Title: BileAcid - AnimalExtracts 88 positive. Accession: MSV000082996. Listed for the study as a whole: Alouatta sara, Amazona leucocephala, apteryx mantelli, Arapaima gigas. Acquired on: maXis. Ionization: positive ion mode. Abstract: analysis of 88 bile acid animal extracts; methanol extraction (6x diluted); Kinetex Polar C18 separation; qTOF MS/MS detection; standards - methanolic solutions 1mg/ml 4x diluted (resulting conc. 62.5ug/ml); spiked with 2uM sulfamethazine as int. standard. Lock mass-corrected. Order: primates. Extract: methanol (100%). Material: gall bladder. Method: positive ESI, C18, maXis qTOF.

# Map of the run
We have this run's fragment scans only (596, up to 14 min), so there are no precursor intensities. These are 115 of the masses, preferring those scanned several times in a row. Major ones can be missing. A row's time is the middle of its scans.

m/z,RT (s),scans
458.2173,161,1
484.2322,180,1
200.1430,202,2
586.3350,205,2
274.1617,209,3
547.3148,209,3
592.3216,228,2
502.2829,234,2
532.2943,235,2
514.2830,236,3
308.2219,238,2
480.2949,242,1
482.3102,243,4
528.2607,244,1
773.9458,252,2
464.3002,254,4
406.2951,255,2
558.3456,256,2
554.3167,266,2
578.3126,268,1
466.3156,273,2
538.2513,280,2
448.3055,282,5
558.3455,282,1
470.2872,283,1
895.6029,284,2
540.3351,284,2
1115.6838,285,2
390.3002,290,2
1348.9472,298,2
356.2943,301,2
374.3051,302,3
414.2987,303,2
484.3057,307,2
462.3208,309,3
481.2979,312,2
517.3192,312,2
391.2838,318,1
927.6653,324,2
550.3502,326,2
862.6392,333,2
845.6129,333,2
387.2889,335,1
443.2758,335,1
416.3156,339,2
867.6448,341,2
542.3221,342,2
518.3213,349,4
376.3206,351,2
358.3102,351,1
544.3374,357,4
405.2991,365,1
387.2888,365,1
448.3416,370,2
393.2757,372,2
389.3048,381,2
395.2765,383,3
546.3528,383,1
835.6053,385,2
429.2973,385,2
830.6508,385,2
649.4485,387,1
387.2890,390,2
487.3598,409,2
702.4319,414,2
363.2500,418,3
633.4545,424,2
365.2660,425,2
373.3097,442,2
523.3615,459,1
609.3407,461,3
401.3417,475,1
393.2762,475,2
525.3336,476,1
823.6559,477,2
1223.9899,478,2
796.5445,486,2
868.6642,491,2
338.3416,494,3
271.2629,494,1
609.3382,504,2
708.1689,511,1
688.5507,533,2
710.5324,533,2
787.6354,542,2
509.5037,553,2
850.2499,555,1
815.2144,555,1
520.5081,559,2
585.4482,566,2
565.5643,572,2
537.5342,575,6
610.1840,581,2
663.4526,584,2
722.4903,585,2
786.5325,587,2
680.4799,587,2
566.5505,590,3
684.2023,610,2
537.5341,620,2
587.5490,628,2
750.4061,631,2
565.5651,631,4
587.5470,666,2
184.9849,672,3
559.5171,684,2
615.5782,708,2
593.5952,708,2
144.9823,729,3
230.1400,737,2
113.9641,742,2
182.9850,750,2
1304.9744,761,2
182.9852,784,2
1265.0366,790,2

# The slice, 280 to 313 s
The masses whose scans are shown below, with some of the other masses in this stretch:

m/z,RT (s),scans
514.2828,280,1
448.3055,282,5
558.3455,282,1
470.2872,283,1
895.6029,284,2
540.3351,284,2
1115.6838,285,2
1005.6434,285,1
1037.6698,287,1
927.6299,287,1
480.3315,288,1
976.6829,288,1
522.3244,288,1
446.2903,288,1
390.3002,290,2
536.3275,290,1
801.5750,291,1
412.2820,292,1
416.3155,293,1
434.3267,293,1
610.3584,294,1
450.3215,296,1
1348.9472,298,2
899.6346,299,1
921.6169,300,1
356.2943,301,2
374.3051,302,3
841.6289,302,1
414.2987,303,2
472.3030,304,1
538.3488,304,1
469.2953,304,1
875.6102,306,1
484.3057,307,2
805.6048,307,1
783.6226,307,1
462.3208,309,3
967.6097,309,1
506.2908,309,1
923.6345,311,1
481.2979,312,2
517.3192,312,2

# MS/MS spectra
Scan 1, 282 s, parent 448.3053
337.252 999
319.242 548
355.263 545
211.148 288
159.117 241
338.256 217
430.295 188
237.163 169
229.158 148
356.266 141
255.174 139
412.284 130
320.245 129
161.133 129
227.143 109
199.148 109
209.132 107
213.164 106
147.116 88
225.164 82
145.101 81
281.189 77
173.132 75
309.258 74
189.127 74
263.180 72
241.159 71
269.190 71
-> Ion formula C26H42NO5+; adduct and structure open. (p = 1.00). Likely class: Steroids and steroid derivatives.
Peak formulas, by exact mass:
145.101 C11H13+
147.116 C11H15+
159.117 C12H15+
161.133 C12H17+
173.132 C13H17+
189.127 C13H17O+
199.148 C15H19+
209.132 C16H17+
211.148 C16H19+
213.164 C16H21+
225.164 C17H21+
227.143 C16H19O+
229.158 C16H21O+
237.163 C18H21+
241.159 C17H21O+
255.174 C18H23O+
269.190 C19H25O+
309.258 C23H33+
319.242 C24H31+
337.252 C24H33O+
355.263 C24H35O2+ loss of C2H7NO3
412.284 C26H38NO3+ loss of 2 H2O
430.295 C26H40NO4+ loss of H2O

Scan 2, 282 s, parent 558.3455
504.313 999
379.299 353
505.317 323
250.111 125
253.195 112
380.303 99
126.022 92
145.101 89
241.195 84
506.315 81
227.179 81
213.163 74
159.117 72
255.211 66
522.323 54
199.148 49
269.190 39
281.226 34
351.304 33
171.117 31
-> [M+H]+ of C29H51NO7S; a weak lead is CC(CCCC(C)C1CCC2C3C(O)CC4CC(O)CCC4(C)C3CC(O)C12C)C(=O)NCCS(=O)(=O)O or something close to it. (p = 0.51). Likely class: Steroids and steroid derivatives.
Peak formulas, by exact mass:
126.022 C2H8NO3S+
145.101 C11H13+
159.117 C12H15+
199.148 C15H19+
213.163 C16H21+
227.179 C17H23+
241.195 C18H25+
250.111 C10H20NO4S+
253.195 C19H25+
255.211 C19H27+
379.299 C27H39O+
504.313 C29H46NO4S+ loss of 3 H2O
506.315 C25H48NO7S+ loss of C4H4
Candidates for C29H51NO7S [M+H]+, with the chance of each:
CC(CCCC(C)C1CCC2C3C(O)CC4CC(O)CCC4(C)C3CC(O)C12C)C(=O)NCCS(=O)(=O)O 0.27
CC(CCCC(C)C1C(O)CC2C3C(O)CC4CC(O)CCC4(C)C3CCC21C)C(=O)NCCS(=O)(=O)O (in silico) 0.06
CC(CCCC(C)C1CCC2C3C(O)CC4CC(O)CC(O)C4(C)C3CCC12C)C(=O)NCCS(=O)(=O)O 0.05
none of these 0.62

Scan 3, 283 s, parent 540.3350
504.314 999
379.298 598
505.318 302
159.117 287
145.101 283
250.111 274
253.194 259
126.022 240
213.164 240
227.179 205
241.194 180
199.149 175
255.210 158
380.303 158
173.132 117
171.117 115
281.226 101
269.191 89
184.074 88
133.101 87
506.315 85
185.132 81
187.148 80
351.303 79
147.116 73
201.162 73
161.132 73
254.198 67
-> Elutes with scan 2, and together they fit one molecule, C29H51NO7S, as [M+H]+ there and [M+H-H2O]+ here. So this ion is probably C29H50NO6S+.
Peak formulas, by exact mass:
126.022 C2H8NO3S+
133.101 C10H13+
145.101 C11H13+
147.116 C11H15+
159.117 C12H15+
161.132 C12H17+
171.117 C13H15+
173.132 C13H17+
185.132 C14H17+
187.148 C14H19+
199.149 C15H19+
213.164 C16H21+
227.179 C17H23+
241.194 C18H25+
250.111 C10H20NO4S+
253.194 C19H25+
255.210 C19H27+
269.191 C19H25O+
281.226 C21H29+
379.298 C27H39O+
504.314 C29H46NO4S+ loss of 2 H2O

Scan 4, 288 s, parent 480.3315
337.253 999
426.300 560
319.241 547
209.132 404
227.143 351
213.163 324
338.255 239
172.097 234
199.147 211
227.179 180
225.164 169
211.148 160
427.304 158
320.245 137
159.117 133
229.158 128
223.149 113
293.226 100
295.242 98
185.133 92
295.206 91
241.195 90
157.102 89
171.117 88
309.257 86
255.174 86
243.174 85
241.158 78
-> Neutral formula C27H45NO6 ([M+H]+); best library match Ala-CA, SMILES CC(NC(=O)CCC(C)C1CCC2C3C(O)CC4CC(O)CCC4(C)C3CC(O)C12C)C(=O)O.
Peak formulas, by exact mass:
157.102 C12H13+
159.117 C12H15+
171.117 C13H15+
172.097 C8H14NO3+ (piece *C(C)CCC(=O)NC(C)C(=O)O)
185.133 C14H17+
199.147 C15H19+
209.132 C16H17+
211.148 C16H19+
213.163 C16H21+
223.149 C17H19+
225.164 C17H21+
227.143 C16H19O+
227.179 C17H23+
229.158 C16H21O+
241.158 C17H21O+
241.195 C18H25+
243.174 C17H23O+
255.174 C18H23O+
319.241 C24H31+
337.253 C24H33O+
426.300 C27H40NO3+ loss of 3 H2O

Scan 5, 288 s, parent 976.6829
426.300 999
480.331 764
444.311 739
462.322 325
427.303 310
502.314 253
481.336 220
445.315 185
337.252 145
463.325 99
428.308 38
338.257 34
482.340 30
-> Elutes with scan 4, and together they fit one molecule, C27H45NO6, as [M+H]+ there and [2M+NH4]+ here. Likely Ala-CA, CC(NC(=O)CCC(C)C1CCC2C3C(O)CC4CC(O)CCC4(C)C3CC(O)C12C)C(=O)O or a close isomer (C27H45NO6, [2M+NH4]+). This ion alone may not settle the call. (p = 0.84).
Peak formulas, by exact mass:
337.252 C24H33O+
426.300 C27H40NO3+
444.311 C27H42NO4+
462.322 C27H44NO5+
480.331 C27H46NO6+

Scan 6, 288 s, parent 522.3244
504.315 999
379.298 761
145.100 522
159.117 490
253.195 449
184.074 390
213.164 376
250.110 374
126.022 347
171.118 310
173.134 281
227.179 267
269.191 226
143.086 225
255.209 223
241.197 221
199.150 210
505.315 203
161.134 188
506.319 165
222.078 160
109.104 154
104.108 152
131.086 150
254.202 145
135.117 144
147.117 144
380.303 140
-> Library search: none. No confident formula. Mass differences fit H2O to 504.315. By mass alone: 147.117 C11H15+, 131.086 C10H11+.

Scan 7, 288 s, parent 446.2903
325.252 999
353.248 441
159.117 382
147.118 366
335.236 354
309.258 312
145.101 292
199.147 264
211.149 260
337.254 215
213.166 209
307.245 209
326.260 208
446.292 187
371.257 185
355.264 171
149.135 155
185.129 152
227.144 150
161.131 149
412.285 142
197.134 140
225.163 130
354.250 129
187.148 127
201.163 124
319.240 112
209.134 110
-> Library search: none. Candidate ion formulas, none certain: C26H40NO5+ 0.51. If C26H40NO5+: fragment formulas: 355.264 C24H35O2+, 353.248 C24H33O2+, 335.236 C24H31O+, 325.252 C23H33O+, 309.258 C23H33+, 227.144 C16H19O+, 201.163 C15H21+, 187.148 C14H19+, 159.117 C12H15+, 145.101 C11H13+.

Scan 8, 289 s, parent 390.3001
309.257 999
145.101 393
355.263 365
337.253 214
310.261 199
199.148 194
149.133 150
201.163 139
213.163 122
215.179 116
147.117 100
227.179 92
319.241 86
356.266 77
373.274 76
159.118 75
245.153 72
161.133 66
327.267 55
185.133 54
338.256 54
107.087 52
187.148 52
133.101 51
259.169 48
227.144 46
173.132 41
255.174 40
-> Ion formula C24H40NO3+; adduct and structure open. (p = 0.98).
Peak formulas, by exact mass:
133.101 C10H13+
145.101 C11H13+
147.117 C11H15+
149.133 C11H17+
159.118 C12H15+
161.133 C12H17+
173.132 C13H17+
185.133 C14H17+
187.148 C14H19+
199.148 C15H19+
201.163 C15H21+
213.163 C16H21+
215.179 C16H23+
227.179 C17H23+
245.153 C16H21O2+
259.169 C17H23O2+
309.257 C23H33+
319.241 C24H31+
337.253 C24H33O+ loss of 2 H2O + NH3
355.263 C24H35O2+ loss of H2O + NH3
373.274 C24H37O3+ loss of NH3
Candidates, with the chance of each:
CC(CCC(=O)O)C1CCC2C3=CCC4CCCCC4(C)C3CC(=O)C21C as [M+NH4]+ (in silico) 0.07
CC(CCC(=O)O)C1CCC2C3CCC4CC(N)CCC4(C)C3CC(=O)C12C as [M+H]+ (in silico) 0.03
none of these 0.90

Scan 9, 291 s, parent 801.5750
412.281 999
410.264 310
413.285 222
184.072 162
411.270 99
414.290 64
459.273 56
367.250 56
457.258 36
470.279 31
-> Ion formula C48H78N2NaO6+; adduct and structure open. This ion alone may not settle the call. (p = 0.94).
Peak formulas, by exact mass:
412.281 C24H39NNaO3+

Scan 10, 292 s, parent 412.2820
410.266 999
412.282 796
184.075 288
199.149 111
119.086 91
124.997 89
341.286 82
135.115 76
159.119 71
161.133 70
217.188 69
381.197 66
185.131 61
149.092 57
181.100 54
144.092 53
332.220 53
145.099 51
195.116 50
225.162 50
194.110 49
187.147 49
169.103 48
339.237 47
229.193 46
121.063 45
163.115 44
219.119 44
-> Ion formula C24H39NNaO3+; adduct and structure open. This ion alone may not settle the call.

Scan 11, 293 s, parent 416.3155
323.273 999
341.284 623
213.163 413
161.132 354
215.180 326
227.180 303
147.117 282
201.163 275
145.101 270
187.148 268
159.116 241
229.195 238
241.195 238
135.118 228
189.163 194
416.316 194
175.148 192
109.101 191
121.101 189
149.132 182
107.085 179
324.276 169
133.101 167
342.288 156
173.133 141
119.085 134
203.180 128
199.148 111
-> Likely Glycolithocholic acid, CC(CCC(=O)NCC(=O)O)C1CCC2C3CCC4CC(O)CCC4(C)C3CCC12C or a close isomer (C26H43NO4, [M+H-H2O]+). (p = 0.89). Likely class: Steroids and steroid derivatives.
Peak formulas, by exact mass:
107.085 C8H11+
109.101 C8H13+
119.085 C9H11+
121.101 C9H13+
133.101 C10H13+
135.118 C10H15+
145.101 C11H13+
147.117 C11H15+
149.132 C11H17+
159.116 C12H15+
161.132 C12H17+
173.133 C13H17+
175.148 C13H19+
187.148 C14H19+
189.163 C14H21+
199.148 C15H19+
201.163 C15H21+
203.180 C15H23+
215.180 C16H23+
227.180 C17H23+
229.195 C17H25+
241.195 C18H25+
323.273 C24H35+ loss of C2H7NO3
341.284 C24H37O+ loss of C2H5NO2
416.316 C26H42NO3+ (precursor)
Candidates, with the chance of each:
Glycolithocholic acid, CC(CCC(=O)NCC(=O)O)C1CCC2C3CCC4CC(O)CCC4(C)C3CCC12C as [M+H-H2O]+ 0.15
CC(CCC(=O)NCC(=O)O)C1CCC2C3CCC4CC=CCC4(C)C3CCC12C as [M+H]+ (in silico) 0.03
none of these 0.82

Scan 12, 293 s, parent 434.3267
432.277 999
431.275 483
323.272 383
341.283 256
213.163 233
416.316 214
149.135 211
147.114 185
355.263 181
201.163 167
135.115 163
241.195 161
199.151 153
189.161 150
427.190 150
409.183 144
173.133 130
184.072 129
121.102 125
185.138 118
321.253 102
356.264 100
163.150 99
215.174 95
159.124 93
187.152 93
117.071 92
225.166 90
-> Comes out with scan 11, and together they fit one molecule, C26H43NO4, as [M+H-H2O]+ there and [M+H]+ here. So this ion is probably C26H44NO4+.

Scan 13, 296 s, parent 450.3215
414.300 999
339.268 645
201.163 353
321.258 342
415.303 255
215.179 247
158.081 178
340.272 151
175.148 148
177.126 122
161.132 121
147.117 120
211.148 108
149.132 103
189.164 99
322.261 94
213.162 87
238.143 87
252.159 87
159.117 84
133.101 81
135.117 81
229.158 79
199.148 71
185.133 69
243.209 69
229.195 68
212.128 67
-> Ion formula C26H44NO5+; adduct and structure open. (p = 1.00). Likely class: Steroids and steroid derivatives.
Peak formulas, by exact mass:
133.101 C10H13+
135.117 C10H15+
147.117 C11H15+
149.132 C11H17+
158.081 C7H12NO3+
159.117 C12H15+
161.132 C12H17+
175.148 C13H19+
185.133 C14H17+
189.164 C14H21+
199.148 C15H19+
201.163 C15H21+
211.148 C16H19+
212.128 C11H18NO3+
215.179 C16H23+
229.158 C16H21O+
229.195 C17H25+
238.143 C13H20NO3+
252.159 C14H22NO3+
321.258 C24H33+
339.268 C24H35O+
414.300 C26H40NO3+ loss of 2 H2O

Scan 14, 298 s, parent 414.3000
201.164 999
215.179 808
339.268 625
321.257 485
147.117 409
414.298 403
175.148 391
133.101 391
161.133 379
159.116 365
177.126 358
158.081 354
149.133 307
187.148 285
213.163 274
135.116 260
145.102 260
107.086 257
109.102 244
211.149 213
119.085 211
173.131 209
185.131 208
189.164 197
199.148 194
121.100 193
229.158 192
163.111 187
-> Ion formula C26H40NO3+; adduct and structure open. Possibly formed in the source. (p = 1.00).
Peak formulas, by exact mass:
107.086 C8H11+
109.102 C8H13+
119.085 C9H11+
121.100 C9H13+
133.101 C10H13+
135.116 C10H15+
145.102 C11H13+
147.117 C11H15+
149.133 C11H17+
158.081 C7H12NO3+
159.116 C12H15+
161.133 C12H17+
163.111 C11H15O+
175.148 C13H19+
187.148 C14H19+
189.164 C14H21+
199.148 C15H19+
201.164 C15H21+
211.149 C16H19+
215.179 C16H23+
229.158 C16H21O+
321.257 C24H33+ loss of C2H7NO3
339.268 C24H35O+ loss of C2H5NO2
414.298 C26H40NO3+ (precursor)

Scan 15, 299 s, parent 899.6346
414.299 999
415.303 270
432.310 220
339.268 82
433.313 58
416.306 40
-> Ion formula C52H87N2O10+; adduct and structure open. (p = 1.00).
Peak formulas, by exact mass:
339.268 C24H35O+
414.299 C26H40NO3+
432.310 C26H42NO4+

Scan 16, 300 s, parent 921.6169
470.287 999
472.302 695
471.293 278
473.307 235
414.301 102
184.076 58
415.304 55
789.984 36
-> Ion formula C52H86N2NaO10+; adduct and structure open. (p = 0.99).
Peak formulas, by exact mass:
414.301 C26H40NO3+
470.287 C26H41NNaO5+
472.302 C26H43NNaO5+

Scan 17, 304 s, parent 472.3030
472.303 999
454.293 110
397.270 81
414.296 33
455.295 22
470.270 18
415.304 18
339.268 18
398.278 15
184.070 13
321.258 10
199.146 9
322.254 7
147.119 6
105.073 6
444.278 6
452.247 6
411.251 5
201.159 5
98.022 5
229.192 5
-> [M+Na]+ of C26H43NO5; best candidate, uncertain: glycodeoxycholic acid, CC(CCC(=O)NCC(=O)O)C1CCC2C3CCC4CC(O)CCC4(C)C3CC(O)C12C. (p = 0.60). Likely class: Steroids and steroid derivatives.
Peak formulas, by exact mass:
321.258 C24H33+
339.268 C24H35O+
398.278 C24H39NaO3+•
411.251 C24H36NaO4+ loss of C2H7NO
415.304 C24H42NNaO3+•
454.293 C26H41NNaO4+ loss of H2O
472.303 C26H43NNaO5+ (precursor)
Candidates for C26H43NO5 [M+Na]+, with the chance of each:
glycodeoxycholic acid, CC(CCC(=O)NCC(=O)O)C1CCC2C3CCC4CC(O)CCC4(C)C3CC(O)C12C 0.60
CC(CCC(=O)NCC(=O)O)C1CCC2C3C(O)CC4CCCCC4(C)C3CC(O)C12C (in silico) 0.03
none of these 0.37

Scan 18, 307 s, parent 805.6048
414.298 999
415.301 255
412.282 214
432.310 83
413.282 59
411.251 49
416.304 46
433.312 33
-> Ion formula C48H82N2NaO6+; adduct and structure open. This ion alone may not settle the call. (p = 0.92).
Peak formulas, by exact mass:
411.251 C24H36NaO4+
412.282 C24H39NNaO3+
413.282 C28H38NaO+
414.298 C24H41NNaO3+
432.310 C26H42NO4+

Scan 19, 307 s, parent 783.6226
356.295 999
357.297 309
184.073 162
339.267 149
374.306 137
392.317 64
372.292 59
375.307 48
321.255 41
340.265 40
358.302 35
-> Ion formula C48H83N2O6+; adduct and structure open. (p = 0.94). Likely class: Steroids and steroid derivatives.
Peak formulas, by exact mass:
356.295 C24H38NO+
374.306 C24H40NO2+
Candidates for C24H41NO3 [2M+H]+, with the chance of each:
CC(CCC(N)=O)C1CCC2C3C(O)CC4CC(O)CCC4(C)C3CCC12C 0.21
CC(CCC(N)=O)C1CCC2C3CC(O)C4CC(O)CCC4(C)C3CCC12C (in silico) 0.16
none of these 0.63

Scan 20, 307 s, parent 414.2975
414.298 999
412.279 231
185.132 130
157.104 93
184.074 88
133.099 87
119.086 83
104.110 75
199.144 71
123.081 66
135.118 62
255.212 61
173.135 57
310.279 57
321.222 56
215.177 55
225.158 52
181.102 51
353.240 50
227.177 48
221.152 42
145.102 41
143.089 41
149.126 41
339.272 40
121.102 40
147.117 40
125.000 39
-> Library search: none. No confident formula. By mass alone: 147.117 C11H15+, 123.081 C8H11O+.

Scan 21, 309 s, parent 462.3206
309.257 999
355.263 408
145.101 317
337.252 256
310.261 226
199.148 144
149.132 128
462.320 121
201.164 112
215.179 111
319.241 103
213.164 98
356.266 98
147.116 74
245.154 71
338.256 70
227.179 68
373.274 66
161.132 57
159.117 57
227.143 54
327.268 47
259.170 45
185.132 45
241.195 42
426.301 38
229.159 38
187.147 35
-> Ion formula C27H44NO5+; adduct and structure open. (p = 1.00). Likely class: Steroids and steroid derivatives.
Peak formulas, by exact mass:
145.101 C11H13+
147.116 C11H15+
149.132 C11H17+
159.117 C12H15+
161.132 C12H17+
185.132 C14H17+
199.148 C15H19+
201.164 C15H21+
213.164 C16H21+
215.179 C16H23+
227.143 C16H19O+
227.179 C17H23+
241.195 C18H25+
245.154 C16H21O2+
259.170 C17H23O2+
309.257 C23H33+
319.241 C24H31+
327.268 C23H35O+
337.252 C24H33O+
355.263 C24H35O2+
373.274 C24H37O3+ loss of C3H7NO2
462.320 C27H44NO5+ (precursor)

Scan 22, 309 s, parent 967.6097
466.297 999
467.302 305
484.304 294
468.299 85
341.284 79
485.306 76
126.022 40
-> Ion formula C52H91N2O10S2+; adduct and structure open. (p = 0.95). Likely class: Steroids and steroid derivatives.
Peak formulas, by exact mass:
126.022 C2H8NO3S+
341.284 C24H37O+
466.297 C26H44NO4S+
468.299 C22H46NO7S+
484.304 C33H42NS+

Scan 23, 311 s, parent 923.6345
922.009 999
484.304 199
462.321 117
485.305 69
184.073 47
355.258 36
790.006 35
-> Tentative composition C54H87N2O10+. This ion alone may not settle the call. Some main peaks are unassigned, so the spectrum may be mixed.

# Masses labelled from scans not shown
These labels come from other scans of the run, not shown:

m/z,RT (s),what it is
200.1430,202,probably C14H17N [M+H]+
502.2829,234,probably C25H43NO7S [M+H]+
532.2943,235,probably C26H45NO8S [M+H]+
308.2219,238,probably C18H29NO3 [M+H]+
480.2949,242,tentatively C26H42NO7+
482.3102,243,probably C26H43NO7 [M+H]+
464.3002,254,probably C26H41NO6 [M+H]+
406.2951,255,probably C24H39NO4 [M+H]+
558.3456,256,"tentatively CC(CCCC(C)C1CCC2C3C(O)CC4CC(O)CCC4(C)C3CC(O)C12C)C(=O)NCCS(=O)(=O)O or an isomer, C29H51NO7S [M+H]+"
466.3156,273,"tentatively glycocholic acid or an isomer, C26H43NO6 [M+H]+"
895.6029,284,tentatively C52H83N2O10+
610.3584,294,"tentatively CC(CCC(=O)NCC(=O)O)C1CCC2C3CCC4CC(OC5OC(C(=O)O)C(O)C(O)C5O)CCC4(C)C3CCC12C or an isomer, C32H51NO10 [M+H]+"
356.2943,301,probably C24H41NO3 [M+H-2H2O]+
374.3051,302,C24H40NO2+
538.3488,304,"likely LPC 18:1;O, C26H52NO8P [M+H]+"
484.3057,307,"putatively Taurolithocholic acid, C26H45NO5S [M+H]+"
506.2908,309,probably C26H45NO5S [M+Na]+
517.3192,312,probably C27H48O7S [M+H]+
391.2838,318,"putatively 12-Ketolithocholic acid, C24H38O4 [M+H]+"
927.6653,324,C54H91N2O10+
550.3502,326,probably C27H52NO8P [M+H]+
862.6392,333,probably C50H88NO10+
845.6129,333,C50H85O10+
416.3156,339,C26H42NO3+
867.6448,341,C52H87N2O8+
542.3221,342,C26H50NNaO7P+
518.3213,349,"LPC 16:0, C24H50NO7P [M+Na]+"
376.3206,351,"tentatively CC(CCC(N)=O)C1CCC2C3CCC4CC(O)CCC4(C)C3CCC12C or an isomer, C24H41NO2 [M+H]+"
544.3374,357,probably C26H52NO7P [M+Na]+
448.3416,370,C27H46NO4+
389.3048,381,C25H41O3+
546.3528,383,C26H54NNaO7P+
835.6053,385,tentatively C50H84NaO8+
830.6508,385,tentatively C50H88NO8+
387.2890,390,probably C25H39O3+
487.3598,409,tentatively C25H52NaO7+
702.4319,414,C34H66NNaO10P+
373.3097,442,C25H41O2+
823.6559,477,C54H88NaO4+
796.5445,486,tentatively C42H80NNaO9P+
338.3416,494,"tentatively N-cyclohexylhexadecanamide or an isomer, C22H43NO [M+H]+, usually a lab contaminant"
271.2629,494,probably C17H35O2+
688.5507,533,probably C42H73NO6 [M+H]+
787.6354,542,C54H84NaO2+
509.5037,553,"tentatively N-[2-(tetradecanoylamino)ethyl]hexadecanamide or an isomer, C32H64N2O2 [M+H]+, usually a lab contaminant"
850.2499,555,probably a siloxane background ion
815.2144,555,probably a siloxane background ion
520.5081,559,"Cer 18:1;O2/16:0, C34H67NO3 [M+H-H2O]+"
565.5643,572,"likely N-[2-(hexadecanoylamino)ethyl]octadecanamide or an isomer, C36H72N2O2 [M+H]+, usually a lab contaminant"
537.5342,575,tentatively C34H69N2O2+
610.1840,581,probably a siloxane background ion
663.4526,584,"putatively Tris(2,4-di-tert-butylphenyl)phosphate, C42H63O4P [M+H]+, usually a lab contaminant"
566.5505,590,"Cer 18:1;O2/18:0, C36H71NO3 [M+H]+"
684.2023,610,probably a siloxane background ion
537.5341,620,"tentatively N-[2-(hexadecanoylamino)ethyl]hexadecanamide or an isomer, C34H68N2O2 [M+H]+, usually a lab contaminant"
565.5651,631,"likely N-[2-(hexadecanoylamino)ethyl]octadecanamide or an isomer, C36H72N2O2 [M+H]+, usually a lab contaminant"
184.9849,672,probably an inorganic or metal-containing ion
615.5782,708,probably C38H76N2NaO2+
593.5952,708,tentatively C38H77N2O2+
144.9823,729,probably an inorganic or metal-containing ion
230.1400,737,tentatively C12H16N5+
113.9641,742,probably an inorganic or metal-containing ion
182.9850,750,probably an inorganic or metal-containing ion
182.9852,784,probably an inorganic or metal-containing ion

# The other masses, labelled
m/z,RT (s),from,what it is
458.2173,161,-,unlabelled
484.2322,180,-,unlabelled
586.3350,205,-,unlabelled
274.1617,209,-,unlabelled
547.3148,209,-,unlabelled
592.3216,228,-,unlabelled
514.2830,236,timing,probably [M+H-H2O]+ of the molecule that gives 532.2943 (C26H45NO8S)
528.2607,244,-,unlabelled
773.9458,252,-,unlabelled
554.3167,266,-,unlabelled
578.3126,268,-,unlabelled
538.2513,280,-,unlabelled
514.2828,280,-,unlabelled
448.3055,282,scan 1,C26H42NO5+
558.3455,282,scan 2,"tentatively CC(CCCC(C)C1CCC2C3C(O)CC4CC(O)CCC4(C)C3CC(O)C12C)C(=O)NCCS(=O)(=O)O or an isomer, C29H51NO7S [M+H]+"
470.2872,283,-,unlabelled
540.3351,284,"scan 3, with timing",probably [M+H-H2O]+ of the molecule that gives 558.3455 (C29H51NO7S)
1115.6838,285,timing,probably [2M+H]+ of the molecule that gives 558.3455 (C29H51NO7S)
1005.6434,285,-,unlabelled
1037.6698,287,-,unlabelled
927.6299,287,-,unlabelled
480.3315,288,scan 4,"putatively Ala-CA, C27H45NO6 [M+H]+"
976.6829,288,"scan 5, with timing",probably [2M+NH4]+ of the molecule that gives 480.3315 (putatively Ala-CA)
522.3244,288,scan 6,unlabelled
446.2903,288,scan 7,unlabelled
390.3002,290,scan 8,C24H40NO3+
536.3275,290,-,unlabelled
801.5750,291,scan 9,probably C48H78N2NaO6+
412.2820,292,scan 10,probably C24H39NNaO3+
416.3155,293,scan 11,"likely Glycolithocholic acid or an isomer, C26H43NO4 [M+H-H2O]+"
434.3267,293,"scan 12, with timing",probably [M+H]+ of the molecule that gives 416.3155 (likely Glycolithocholic acid or an isomer)
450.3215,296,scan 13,C26H44NO5+
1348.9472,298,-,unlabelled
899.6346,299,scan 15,C52H87N2O10+
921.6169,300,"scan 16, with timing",probably [2M+Na]+ of the molecule that gives 472.3030 (tentatively glycodeoxycholic acid)
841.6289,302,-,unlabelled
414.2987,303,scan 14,C26H40NO3+
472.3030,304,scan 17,"tentatively glycodeoxycholic acid, C26H43NO5 [M+Na]+"
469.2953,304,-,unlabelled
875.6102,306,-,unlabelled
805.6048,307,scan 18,probably C48H82N2NaO6+
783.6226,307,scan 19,C48H83N2O6+
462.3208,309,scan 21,C27H44NO5+
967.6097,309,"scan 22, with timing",probably [2M+H]+ of the molecule that gives 506.2908 (C26H45NO5S)
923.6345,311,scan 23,tentatively C54H87N2O10+ (the spectrum may be mixed)
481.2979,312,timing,probably [M+H-2H2O]+ of the molecule that gives 517.3192 (C27H48O7S)
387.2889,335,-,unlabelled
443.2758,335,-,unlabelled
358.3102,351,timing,probably [M+H-H2O]+ of the molecule that gives 376.3206 (tentatively CC(CCC(N)=O)C1CCC2C3CCC4CC(O)CCC4(C)C3CCC12C or an isomer)
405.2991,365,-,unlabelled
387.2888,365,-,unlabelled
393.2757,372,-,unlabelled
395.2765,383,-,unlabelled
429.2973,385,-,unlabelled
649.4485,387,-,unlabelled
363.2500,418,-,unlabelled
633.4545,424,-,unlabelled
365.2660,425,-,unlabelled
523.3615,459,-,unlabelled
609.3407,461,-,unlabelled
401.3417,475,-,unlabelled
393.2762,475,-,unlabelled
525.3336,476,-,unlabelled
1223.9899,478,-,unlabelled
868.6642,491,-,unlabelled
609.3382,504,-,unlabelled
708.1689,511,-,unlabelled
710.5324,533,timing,probably [M+Na]+ of the molecule that gives 688.5507 (C42H73NO6)
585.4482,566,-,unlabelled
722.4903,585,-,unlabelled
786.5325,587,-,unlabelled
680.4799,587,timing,"probably [M+NH4]+ of the molecule that gives 663.4526 (putatively Tris(2,4-di-tert-butylphenyl)phosphate), usually a lab contaminant"
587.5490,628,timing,"probably [M+Na]+ of the molecule that gives 565.5651 (likely N-[2-(hexadecanoylamino)ethyl]octadecanamide or an isomer), usually a lab contaminant"
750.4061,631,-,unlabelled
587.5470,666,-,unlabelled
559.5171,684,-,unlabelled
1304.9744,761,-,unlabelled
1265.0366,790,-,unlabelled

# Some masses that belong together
- At 235 s, 2 masses probably come from one molecule, C26H45NO8S: 532.2943 [M+H]+ and 514.2830 [M+H-H2O]+.
- At 282 s, 3 masses probably come from one molecule, tentatively CC(CCCC(C)C1CCC2C3C(O)CC4CC(O)CCC4(C)C3CC(O)C12C)C(=O)NCCS(=O)(=O)O or an isomer (C29H51NO7S): 558.3455 [M+H]+, 540.3351 [M+H-H2O]+ and 1115.6838 [2M+H]+.
- At 288 s, 2 masses probably come from one molecule, putatively Ala-CA (C27H45NO6): 480.3315 [M+H]+ and 976.6829 [2M+NH4]+.
- At 293 s, 2 masses probably come from one molecule, likely Glycolithocholic acid or an isomer (C26H43NO4): 416.3155 [M+H-H2O]+ and 434.3267 [M+H]+.
- At 304 s, 2 masses probably come from one molecule, tentatively glycodeoxycholic acid (C26H43NO5): 472.3030 [M+Na]+ and 921.6169 [2M+Na]+.
- At 309 s, 2 masses probably come from one molecule, C26H45NO5S: 506.2908 [M+Na]+ and 967.6097 [2M+H]+.
- At 312 s, 2 masses probably come from one molecule, C27H48O7S: 517.3192 [M+H]+ and 481.2979 [M+H-2H2O]+.
- At 351 s, 2 masses probably come from one molecule, tentatively CC(CCC(N)=O)C1CCC2C3CCC4CC(O)CCC4(C)C3CCC12C or an isomer (C24H41NO2): 376.3206 [M+H]+ and 358.3102 [M+H-H2O]+.
- At 533 s, 2 masses probably come from one molecule, C42H73NO6: 688.5507 [M+H]+ and 710.5324 [M+Na]+.
- At 584 s, 2 masses probably come from one molecule, putatively Tris(2,4-di-tert-butylphenyl)phosphate (C42H63O4P), usually a lab contaminant: 663.4526 [M+H]+ and 680.4799 [M+NH4]+.
- At 631 s, 2 masses probably come from one molecule, likely N-[2-(hexadecanoylamino)ethyl]octadecanamide or an isomer (C36H72N2O2), usually a lab contaminant: 565.5651 [M+H]+ and 587.5490 [M+Na]+.